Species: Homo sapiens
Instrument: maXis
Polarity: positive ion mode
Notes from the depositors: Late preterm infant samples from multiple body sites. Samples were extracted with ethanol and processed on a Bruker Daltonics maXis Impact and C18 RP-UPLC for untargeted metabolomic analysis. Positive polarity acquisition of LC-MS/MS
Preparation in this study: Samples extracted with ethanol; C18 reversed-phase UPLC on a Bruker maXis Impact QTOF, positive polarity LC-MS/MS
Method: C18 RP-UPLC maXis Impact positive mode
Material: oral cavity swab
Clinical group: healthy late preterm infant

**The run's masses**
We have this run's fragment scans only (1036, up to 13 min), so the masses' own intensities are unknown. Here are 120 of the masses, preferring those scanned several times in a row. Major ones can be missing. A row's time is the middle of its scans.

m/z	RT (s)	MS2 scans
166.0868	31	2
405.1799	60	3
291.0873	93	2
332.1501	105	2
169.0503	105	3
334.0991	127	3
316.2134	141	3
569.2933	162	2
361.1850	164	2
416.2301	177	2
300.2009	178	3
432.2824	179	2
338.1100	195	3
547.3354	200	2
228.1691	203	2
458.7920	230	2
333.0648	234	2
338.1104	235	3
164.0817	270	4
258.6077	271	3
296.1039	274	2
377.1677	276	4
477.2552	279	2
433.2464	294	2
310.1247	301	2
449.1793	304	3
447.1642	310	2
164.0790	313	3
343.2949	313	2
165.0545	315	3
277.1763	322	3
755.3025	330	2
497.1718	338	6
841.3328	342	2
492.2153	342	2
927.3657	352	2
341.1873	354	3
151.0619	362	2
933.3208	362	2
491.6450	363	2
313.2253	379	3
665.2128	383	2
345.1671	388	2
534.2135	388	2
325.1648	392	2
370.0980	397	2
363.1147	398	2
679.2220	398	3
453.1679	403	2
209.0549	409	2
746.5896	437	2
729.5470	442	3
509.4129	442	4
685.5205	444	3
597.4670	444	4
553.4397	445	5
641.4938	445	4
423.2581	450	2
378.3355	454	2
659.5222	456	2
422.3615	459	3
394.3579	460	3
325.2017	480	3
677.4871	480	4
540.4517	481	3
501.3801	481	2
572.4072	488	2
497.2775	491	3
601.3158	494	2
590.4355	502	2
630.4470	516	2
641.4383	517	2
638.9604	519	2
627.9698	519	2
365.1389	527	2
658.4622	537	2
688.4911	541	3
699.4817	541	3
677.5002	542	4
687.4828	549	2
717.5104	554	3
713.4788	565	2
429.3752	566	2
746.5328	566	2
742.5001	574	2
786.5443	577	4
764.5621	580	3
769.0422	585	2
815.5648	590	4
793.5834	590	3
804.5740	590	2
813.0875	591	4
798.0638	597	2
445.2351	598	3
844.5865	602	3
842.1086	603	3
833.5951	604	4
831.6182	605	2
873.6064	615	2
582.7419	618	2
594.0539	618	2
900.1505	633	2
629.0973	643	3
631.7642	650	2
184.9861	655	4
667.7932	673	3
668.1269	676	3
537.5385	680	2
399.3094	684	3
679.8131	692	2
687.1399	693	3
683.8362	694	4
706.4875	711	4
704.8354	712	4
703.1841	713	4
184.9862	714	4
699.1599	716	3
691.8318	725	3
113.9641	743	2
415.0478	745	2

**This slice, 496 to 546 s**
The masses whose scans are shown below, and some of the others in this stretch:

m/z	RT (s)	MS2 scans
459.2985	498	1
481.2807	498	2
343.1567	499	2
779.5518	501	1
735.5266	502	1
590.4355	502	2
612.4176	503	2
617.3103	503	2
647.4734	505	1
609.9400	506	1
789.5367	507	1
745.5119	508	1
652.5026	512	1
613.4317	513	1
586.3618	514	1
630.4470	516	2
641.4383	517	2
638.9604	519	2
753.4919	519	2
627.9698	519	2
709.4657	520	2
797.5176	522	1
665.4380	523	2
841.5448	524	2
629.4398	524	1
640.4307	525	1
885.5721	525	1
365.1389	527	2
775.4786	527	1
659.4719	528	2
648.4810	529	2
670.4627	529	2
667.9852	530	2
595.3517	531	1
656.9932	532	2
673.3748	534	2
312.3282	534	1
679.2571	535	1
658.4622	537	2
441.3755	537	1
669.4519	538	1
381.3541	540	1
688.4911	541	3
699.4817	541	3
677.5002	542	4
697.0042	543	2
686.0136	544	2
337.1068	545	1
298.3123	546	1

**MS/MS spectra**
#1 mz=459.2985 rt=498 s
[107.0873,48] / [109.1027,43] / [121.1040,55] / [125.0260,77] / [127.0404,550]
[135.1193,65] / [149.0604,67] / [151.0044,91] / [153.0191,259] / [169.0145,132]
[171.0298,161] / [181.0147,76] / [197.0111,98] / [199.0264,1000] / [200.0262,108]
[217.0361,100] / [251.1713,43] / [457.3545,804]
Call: Ion C24H43O8+, likely [M+H]+ of C24H42O8; structure open. Class: Carboxylic acids and derivatives. This scan alone may not settle the call.
Chance of each structure for C24H42O8 [M+H]+: tetrabutyl butane-1,2,3,4-tetracarboxylate, CCCCOC(=O)CC(C(=O)OCCCC)C(CC(=O)OCCCC)C(=O)OCCCC (0.30) | tetrakis(2-methylpropyl) butane-1,2,3,4-tetracarboxylate, CC(C)COC(=O)CC(C(=O)OCC(C)C)C(CC(=O)OCC(C)C)C(=O)OCC(C)C (0.10) | tetrabutan-2-yl butane-1,2,3,4-tetracarboxylate, CCC(C)OC(=O)CC(C(=O)OC(C)CC)C(CC(=O)OC(C)CC)C(=O)OC(C)CC (0.04) | tetratert-butyl butane-1,2,3,4-tetracarboxylate, CC(C)(C)OC(=O)CC(C(=O)OC(C)(C)C)C(CC(=O)OC(C)(C)C)C(=O)OC(C)(C)C (0.03) | not listed (0.53)
Peaks: 107.0873 C8H11+ | 109.1027 C8H13+ | 125.0260 C6H5O3+ | 127.0404 C6H7O3+ | 135.1193 C10H15+ | 149.0604 C9H9O2+ | 153.0191 C7H5O4+ | 169.0145 C7H5O5+ | 171.0298 C7H7O5+ | 181.0147 C8H5O5+ | 197.0111 C8H5O6+ | 199.0264 C8H7O6+ | 217.0361 C8H9O7+

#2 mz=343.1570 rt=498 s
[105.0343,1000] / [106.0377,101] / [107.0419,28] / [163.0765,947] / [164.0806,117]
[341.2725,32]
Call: [M+H]+ of C20H22O5; best candidate, uncertain: Di(propylene glycol) dibenzoate, CC(COCC(C)OC(=O)c1ccccc1)OC(=O)c1ccccc1. Class: Benzene and substituted derivatives.
Chance of each structure for C20H22O5 [M+H]+: Di(propylene glycol) dibenzoate, CC(COCC(C)OC(=O)c1ccccc1)OC(=O)c1ccccc1 (0.61) | 2-(2-benzoyloxypropoxy)propyl benzoate, CC(COC(=O)c1ccccc1)OCC(C)OC(=O)c1ccccc1 (0.11) | 3-(3-benzoyloxypropoxy)propyl benzoate, O=C(OCCCOCCCOC(=O)c1ccccc1)c1ccccc1 (0.10) | 2-(1-benzoyloxypropan-2-yloxy)propyl benzoate, CC(COC(=O)c1ccccc1)OC(C)COC(=O)c1ccccc1 (0.09) | not listed (0.09)
Peaks: 105.0343 C7H5O+ | 163.0765 C10H11O2+ (loss of C10H12O3)

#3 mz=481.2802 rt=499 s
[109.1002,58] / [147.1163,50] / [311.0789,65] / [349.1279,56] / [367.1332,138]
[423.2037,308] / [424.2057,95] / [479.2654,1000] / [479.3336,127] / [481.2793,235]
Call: Elutes with scan 1, and together they fit one molecule, C24H42O8, as [M+H]+ there and [M+Na]+ here. Without that clue: Tentative composition C32H37N2O2+. This scan alone may not settle the call.

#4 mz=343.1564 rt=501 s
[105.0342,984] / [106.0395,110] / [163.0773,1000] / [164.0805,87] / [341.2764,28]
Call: [M+H]+ of C20H22O5; best candidate, uncertain: Di(propylene glycol) dibenzoate, CC(COCC(C)OC(=O)c1ccccc1)OC(=O)c1ccccc1. Class: Benzene and substituted derivatives.
Chance of each structure for C20H22O5 [M+H]+: Di(propylene glycol) dibenzoate, CC(COCC(C)OC(=O)c1ccccc1)OC(=O)c1ccccc1 (0.61) | 2-(2-benzoyloxypropoxy)propyl benzoate, CC(COC(=O)c1ccccc1)OCC(C)OC(=O)c1ccccc1 (0.11) | 3-(3-benzoyloxypropoxy)propyl benzoate, O=C(OCCCOCCCOC(=O)c1ccccc1)c1ccccc1 (0.10) | 2-(1-benzoyloxypropan-2-yloxy)propyl benzoate, CC(COC(=O)c1ccccc1)OC(C)COC(=O)c1ccccc1 (0.09) | not listed (0.09)
Peaks: 105.0342 C7H5O+ | 163.0773 C10H11O2+ (loss of C10H12O3)

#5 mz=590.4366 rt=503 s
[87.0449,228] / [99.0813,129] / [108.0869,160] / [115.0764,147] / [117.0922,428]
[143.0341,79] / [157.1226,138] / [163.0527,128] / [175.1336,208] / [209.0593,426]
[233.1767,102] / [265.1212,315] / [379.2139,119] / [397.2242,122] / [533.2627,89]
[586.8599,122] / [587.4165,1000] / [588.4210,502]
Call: Fragments with one fitting formula: 87.0449 C4H7O2+. Candidate ion formulas, none certain: C30H60N3O8+ 0.09. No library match.

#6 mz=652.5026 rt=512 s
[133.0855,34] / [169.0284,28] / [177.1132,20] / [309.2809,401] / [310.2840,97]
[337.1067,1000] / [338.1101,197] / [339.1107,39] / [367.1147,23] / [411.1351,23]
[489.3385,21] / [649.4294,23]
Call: Ion formula C34H70NO10+; adduct and structure open.

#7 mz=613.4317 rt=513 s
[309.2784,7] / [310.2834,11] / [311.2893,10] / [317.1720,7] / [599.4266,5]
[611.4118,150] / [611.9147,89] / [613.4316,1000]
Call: Ion formula C32H62NaO9+; adduct and structure open. Another ion of the same compound would help confirm this.

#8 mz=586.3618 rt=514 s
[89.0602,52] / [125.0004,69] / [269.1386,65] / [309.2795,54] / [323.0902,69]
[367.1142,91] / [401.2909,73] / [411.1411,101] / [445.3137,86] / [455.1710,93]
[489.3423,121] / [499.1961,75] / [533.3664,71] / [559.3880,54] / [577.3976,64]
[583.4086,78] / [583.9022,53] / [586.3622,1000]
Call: Fragments with one fitting formula: 89.0602 C4H9O2+. Often a marker: 89.0602 (polyethylene glycol unit); isomers are possible. Formula: undetermined. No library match.

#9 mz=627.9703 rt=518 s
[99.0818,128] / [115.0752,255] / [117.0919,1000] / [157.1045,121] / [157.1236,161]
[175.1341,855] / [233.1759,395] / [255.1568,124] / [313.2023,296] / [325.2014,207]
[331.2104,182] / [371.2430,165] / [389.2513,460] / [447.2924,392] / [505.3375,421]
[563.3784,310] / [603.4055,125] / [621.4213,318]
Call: Formula: undetermined. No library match.

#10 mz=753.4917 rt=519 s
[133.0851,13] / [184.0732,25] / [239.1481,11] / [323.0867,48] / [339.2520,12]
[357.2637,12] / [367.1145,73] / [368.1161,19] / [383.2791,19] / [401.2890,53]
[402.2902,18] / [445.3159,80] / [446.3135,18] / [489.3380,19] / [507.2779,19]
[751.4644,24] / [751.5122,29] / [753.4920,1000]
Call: Candidate ion formulas, none certain: C45H69O9+ 0.18. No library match.

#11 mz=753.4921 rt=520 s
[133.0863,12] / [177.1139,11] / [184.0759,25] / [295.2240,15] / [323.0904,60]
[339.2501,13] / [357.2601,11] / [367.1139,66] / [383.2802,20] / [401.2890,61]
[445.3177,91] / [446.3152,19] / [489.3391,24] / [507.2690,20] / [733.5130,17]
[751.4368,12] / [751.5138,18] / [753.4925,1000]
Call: Formula: undetermined. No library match.

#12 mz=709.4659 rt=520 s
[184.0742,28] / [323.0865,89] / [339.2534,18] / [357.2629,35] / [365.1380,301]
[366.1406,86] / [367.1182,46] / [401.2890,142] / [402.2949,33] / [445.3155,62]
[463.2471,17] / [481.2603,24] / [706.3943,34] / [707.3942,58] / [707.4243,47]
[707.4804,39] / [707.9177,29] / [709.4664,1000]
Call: Candidate ion formulas, none certain: C43H65O8+ 0.13. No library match.

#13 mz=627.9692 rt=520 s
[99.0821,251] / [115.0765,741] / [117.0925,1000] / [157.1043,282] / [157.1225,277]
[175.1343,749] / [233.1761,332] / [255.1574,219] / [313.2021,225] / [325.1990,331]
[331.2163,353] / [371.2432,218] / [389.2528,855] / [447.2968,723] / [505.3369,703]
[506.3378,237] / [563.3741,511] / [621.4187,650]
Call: Formula: undetermined. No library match.

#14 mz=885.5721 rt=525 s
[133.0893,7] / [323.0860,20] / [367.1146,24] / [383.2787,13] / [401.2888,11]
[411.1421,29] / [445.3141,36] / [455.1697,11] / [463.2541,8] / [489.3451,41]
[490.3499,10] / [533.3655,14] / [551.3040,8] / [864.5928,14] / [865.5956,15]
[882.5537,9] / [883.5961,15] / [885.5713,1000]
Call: Formula: undetermined. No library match.

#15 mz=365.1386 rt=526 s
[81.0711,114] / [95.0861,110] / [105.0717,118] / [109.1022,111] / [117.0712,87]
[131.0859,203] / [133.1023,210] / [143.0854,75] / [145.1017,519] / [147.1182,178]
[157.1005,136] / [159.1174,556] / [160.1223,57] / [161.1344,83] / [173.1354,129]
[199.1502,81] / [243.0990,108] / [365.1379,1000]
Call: Tentative composition C22H21O5+.
Peaks: 81.0711 C6H9+ | 95.0861 C7H11+ | 105.0717 C8H9+ | 109.1022 C8H13+ | 117.0712 C9H9+ | 131.0859 C10H11+ | 133.1023 C10H13+ | 143.0854 C11H11+ | 145.1017 C11H13+ | 147.1182 C11H15+ | 157.1005 C12H13+ | 159.1174 C12H15+ | 365.1379 precursor

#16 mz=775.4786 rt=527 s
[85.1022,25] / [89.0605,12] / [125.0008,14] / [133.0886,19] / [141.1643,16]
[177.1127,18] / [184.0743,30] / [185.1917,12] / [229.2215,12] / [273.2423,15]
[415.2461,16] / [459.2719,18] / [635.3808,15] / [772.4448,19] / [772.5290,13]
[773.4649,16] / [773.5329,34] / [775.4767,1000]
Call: Fragments with one fitting formula: 141.1643 C10H21+, 89.0605 C4H9O2+, 85.1022 C6H13+. Often a marker: 89.0605 (polyethylene glycol unit); isomers are possible. Formula: undetermined. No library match.

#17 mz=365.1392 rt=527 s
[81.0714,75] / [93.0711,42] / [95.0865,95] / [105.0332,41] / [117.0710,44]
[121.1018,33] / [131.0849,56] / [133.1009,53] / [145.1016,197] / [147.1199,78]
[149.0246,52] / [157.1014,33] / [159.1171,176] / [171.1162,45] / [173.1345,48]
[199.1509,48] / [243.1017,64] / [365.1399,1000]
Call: Tentative composition C22H21O5+.
Peaks: 81.0714 C6H9+ | 93.0711 C7H9+ | 95.0865 C7H11+ | 105.0332 C7H5O+ | 117.0710 C9H9+ | 121.1018 C9H13+ | 131.0849 C10H11+ | 133.1009 C10H13+ | 145.1016 C11H13+ | 149.0246 C8H5O3+ | 157.1014 C12H13+ | 159.1171 C12H15+ | 171.1162 C13H15+ (loss of C9H6O5) | 243.1017 C15H15O3+ (loss of C7H6O2) | 365.1399 precursor

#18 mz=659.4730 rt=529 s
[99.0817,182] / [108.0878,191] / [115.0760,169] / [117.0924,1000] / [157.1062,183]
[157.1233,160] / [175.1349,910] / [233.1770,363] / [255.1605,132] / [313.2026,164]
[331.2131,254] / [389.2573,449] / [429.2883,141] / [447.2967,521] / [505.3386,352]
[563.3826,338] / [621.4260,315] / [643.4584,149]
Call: Formula: undetermined. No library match.

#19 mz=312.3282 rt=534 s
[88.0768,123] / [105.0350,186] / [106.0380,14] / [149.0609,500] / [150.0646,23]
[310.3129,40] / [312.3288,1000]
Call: Ion formula C20H42NO+; adduct and structure open. This scan alone may not settle the call.

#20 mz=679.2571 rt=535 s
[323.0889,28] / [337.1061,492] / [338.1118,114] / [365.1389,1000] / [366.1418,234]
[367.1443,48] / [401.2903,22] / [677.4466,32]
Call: Candidate ion formulas, none certain: C33H43O15+ 0.33; C31H44NaO15+ 0.12. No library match.

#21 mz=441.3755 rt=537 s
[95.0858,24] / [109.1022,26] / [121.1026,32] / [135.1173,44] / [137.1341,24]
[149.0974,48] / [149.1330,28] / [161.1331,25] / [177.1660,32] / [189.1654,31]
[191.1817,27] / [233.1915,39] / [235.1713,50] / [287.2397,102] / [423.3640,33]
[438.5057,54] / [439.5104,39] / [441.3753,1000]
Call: Likely 11-oxo-alpha-amyrin, CC1CCC2(C)CCC3(C)C(=CC(=O)C4C5(C)CCC(O)C(C)(C)C5CCC43C)C2C1C or a close isomer (C30H48O2, [M+H]+). Class: Prenol lipids.
Chance of each structure for C30H48O2 [M+H]+: 11-oxo-alpha-amyrin, CC1CCC2(C)CCC3(C)C(=CC(=O)C4C5(C)CCC(O)C(C)(C)C5CCC43C)C2C1C (0.21) | 11-oxo-beta-amyrin, CC1(C)CCC2(C)CCC3(C)C(=CC(=O)C4C5(C)CCC(O)C(C)(C)C5CCC43C)C2C1 (0.15) | not listed (0.64)
Peaks: 95.0858 C7H11+ | 109.1022 C8H13+ | 121.1026 C9H13+ | 135.1173 C10H15+ | 137.1341 C10H17+ | 149.0974 C10H13O+ | 149.1330 C11H17+ | 161.1331 C12H17+ | 177.1660 C13H21+ | 189.1654 C14H21+ | 191.1817 C14H23+ | 233.1915 C16H25O+ | 235.1713 C15H23O2+ | 287.2397 C20H31O+ (loss of C10H18O) | 423.3640 C30H47O+ (loss of H2O) | 441.3753 precursor

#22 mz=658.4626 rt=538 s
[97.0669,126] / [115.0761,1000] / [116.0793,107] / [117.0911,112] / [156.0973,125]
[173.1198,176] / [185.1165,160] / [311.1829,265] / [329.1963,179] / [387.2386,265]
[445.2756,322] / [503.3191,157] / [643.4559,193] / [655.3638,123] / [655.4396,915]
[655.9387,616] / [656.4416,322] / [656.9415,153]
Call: Formula: undetermined. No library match.

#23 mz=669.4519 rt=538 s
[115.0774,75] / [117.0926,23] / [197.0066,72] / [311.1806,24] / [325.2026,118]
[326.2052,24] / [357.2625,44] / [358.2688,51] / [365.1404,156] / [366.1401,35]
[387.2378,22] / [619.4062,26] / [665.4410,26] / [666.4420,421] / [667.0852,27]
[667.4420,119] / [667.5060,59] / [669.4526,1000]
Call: Tentative composition C35H67NaO8P+. Another ion of the same compound would help confirm this.

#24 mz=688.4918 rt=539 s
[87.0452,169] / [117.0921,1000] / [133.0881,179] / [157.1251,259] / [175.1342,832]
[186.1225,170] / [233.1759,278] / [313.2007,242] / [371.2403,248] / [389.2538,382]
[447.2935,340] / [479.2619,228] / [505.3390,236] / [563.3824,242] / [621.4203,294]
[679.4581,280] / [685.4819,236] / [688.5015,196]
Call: Fragments with one fitting formula: 157.1251 C9H17O2+, 87.0452 C4H7O2+. Formula: undetermined. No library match.

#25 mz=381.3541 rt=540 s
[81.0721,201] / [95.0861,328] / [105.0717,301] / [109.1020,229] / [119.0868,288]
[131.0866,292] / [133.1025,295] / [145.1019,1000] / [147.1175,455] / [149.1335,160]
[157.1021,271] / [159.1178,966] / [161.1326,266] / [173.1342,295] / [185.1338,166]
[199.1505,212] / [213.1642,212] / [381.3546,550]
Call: Ion C28H45+, likely [M+H-2H2O]+ of C28H48O2; structure open.
Peaks: 81.0721 C6H9+ | 95.0861 C7H11+ | 105.0717 C8H9+ | 109.1020 C8H13+ | 119.0868 C9H11+ | 131.0866 C10H11+ | 133.1025 C10H13+ | 145.1019 C11H13+ | 147.1175 C11H15+ | 149.1335 C11H17+ | 157.1021 C12H13+ | 159.1178 C12H15+ | 161.1326 C12H17+ | 173.1342 C13H17+ | 185.1338 C14H17+ (loss of C14H28) | 199.1505 C15H19+ (loss of C13H26) | 213.1642 C16H21+ (loss of C12H24) | 381.3546 precursor

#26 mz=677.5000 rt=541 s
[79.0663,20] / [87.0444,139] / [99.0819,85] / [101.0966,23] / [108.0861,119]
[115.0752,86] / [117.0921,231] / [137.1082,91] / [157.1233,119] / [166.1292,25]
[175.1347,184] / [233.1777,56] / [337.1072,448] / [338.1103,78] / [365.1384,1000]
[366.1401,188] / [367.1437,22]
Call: Tentative composition C37H70N2NaO7+. This scan alone may not settle the call.

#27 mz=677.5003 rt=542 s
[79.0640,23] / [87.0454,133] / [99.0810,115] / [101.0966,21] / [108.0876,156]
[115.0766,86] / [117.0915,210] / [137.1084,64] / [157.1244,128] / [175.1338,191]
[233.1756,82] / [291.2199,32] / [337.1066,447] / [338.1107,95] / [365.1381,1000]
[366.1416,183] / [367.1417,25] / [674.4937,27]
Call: Tentative composition C37H70N2NaO7+. This scan alone may not settle the call.

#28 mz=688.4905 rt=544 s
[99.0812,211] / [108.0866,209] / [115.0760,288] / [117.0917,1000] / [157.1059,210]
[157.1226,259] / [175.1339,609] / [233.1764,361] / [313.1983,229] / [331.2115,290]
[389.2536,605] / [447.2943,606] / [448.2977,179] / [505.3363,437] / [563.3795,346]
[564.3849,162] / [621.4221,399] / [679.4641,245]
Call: Candidate ion formulas, none certain: C37H71NO8P+ 0.31; C35H72NNaO8P+ 0.24. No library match.

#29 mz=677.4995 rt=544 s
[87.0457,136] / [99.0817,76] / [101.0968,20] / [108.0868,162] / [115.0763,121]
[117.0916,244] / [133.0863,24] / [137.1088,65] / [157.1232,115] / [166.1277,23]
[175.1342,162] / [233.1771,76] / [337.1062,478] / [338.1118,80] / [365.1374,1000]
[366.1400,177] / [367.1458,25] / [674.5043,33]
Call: Tentative composition C37H70N2NaO7+. This scan alone may not settle the call.

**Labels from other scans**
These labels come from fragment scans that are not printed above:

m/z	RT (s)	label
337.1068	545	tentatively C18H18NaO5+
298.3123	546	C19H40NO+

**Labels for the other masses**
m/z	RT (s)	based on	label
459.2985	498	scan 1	probably C24H42O8 [M+H]+
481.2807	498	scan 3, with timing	tentatively C32H37N2O2+, though it may just be [M+Na]+ of the molecule that gives 459.2985 (C24H42O8)
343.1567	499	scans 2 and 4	tentatively Di(propylene glycol) dibenzoate, C20H22O5 [M+H]+, usually a lab contaminant
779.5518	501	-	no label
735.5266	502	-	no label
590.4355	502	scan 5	no label
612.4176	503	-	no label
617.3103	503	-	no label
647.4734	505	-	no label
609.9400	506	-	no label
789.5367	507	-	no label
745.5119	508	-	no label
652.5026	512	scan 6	probably C34H70NO10+
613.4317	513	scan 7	probably C32H62NaO9+
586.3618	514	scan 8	no label
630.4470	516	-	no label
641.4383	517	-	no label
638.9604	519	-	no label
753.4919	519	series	probably an ethoxylated polymer, in a series 44.026 Da apart in neutral mass
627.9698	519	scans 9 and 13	no label
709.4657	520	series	probably an ethoxylated polymer, in a series 44.026 Da apart in neutral mass
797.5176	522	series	probably an ethoxylated polymer, in a series 44.026 Da apart in neutral mass
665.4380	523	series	probably an ethoxylated polymer, in a series 44.026 Da apart in neutral mass
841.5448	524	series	probably an ethoxylated polymer, in a series 44.026 Da apart in neutral mass
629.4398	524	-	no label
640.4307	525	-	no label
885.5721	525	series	probably an ethoxylated polymer, in a series 44.026 Da apart in neutral mass
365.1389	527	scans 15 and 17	tentatively C22H21O5+
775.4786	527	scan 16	no label
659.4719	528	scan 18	no label
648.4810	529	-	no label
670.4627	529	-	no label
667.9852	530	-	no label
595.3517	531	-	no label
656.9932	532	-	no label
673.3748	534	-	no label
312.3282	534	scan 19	probably C20H42NO+
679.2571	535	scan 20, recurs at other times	no label (perhaps background, or a peak's tail)
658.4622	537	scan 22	no label
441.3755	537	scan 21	likely 11-oxo-alpha-amyrin or an isomer, C30H48O2 [M+H]+
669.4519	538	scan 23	tentatively C35H67NaO8P+
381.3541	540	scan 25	probably C28H48O2 [M+H-2H2O]+
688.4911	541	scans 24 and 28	no label
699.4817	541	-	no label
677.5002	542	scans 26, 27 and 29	tentatively C37H70N2NaO7+
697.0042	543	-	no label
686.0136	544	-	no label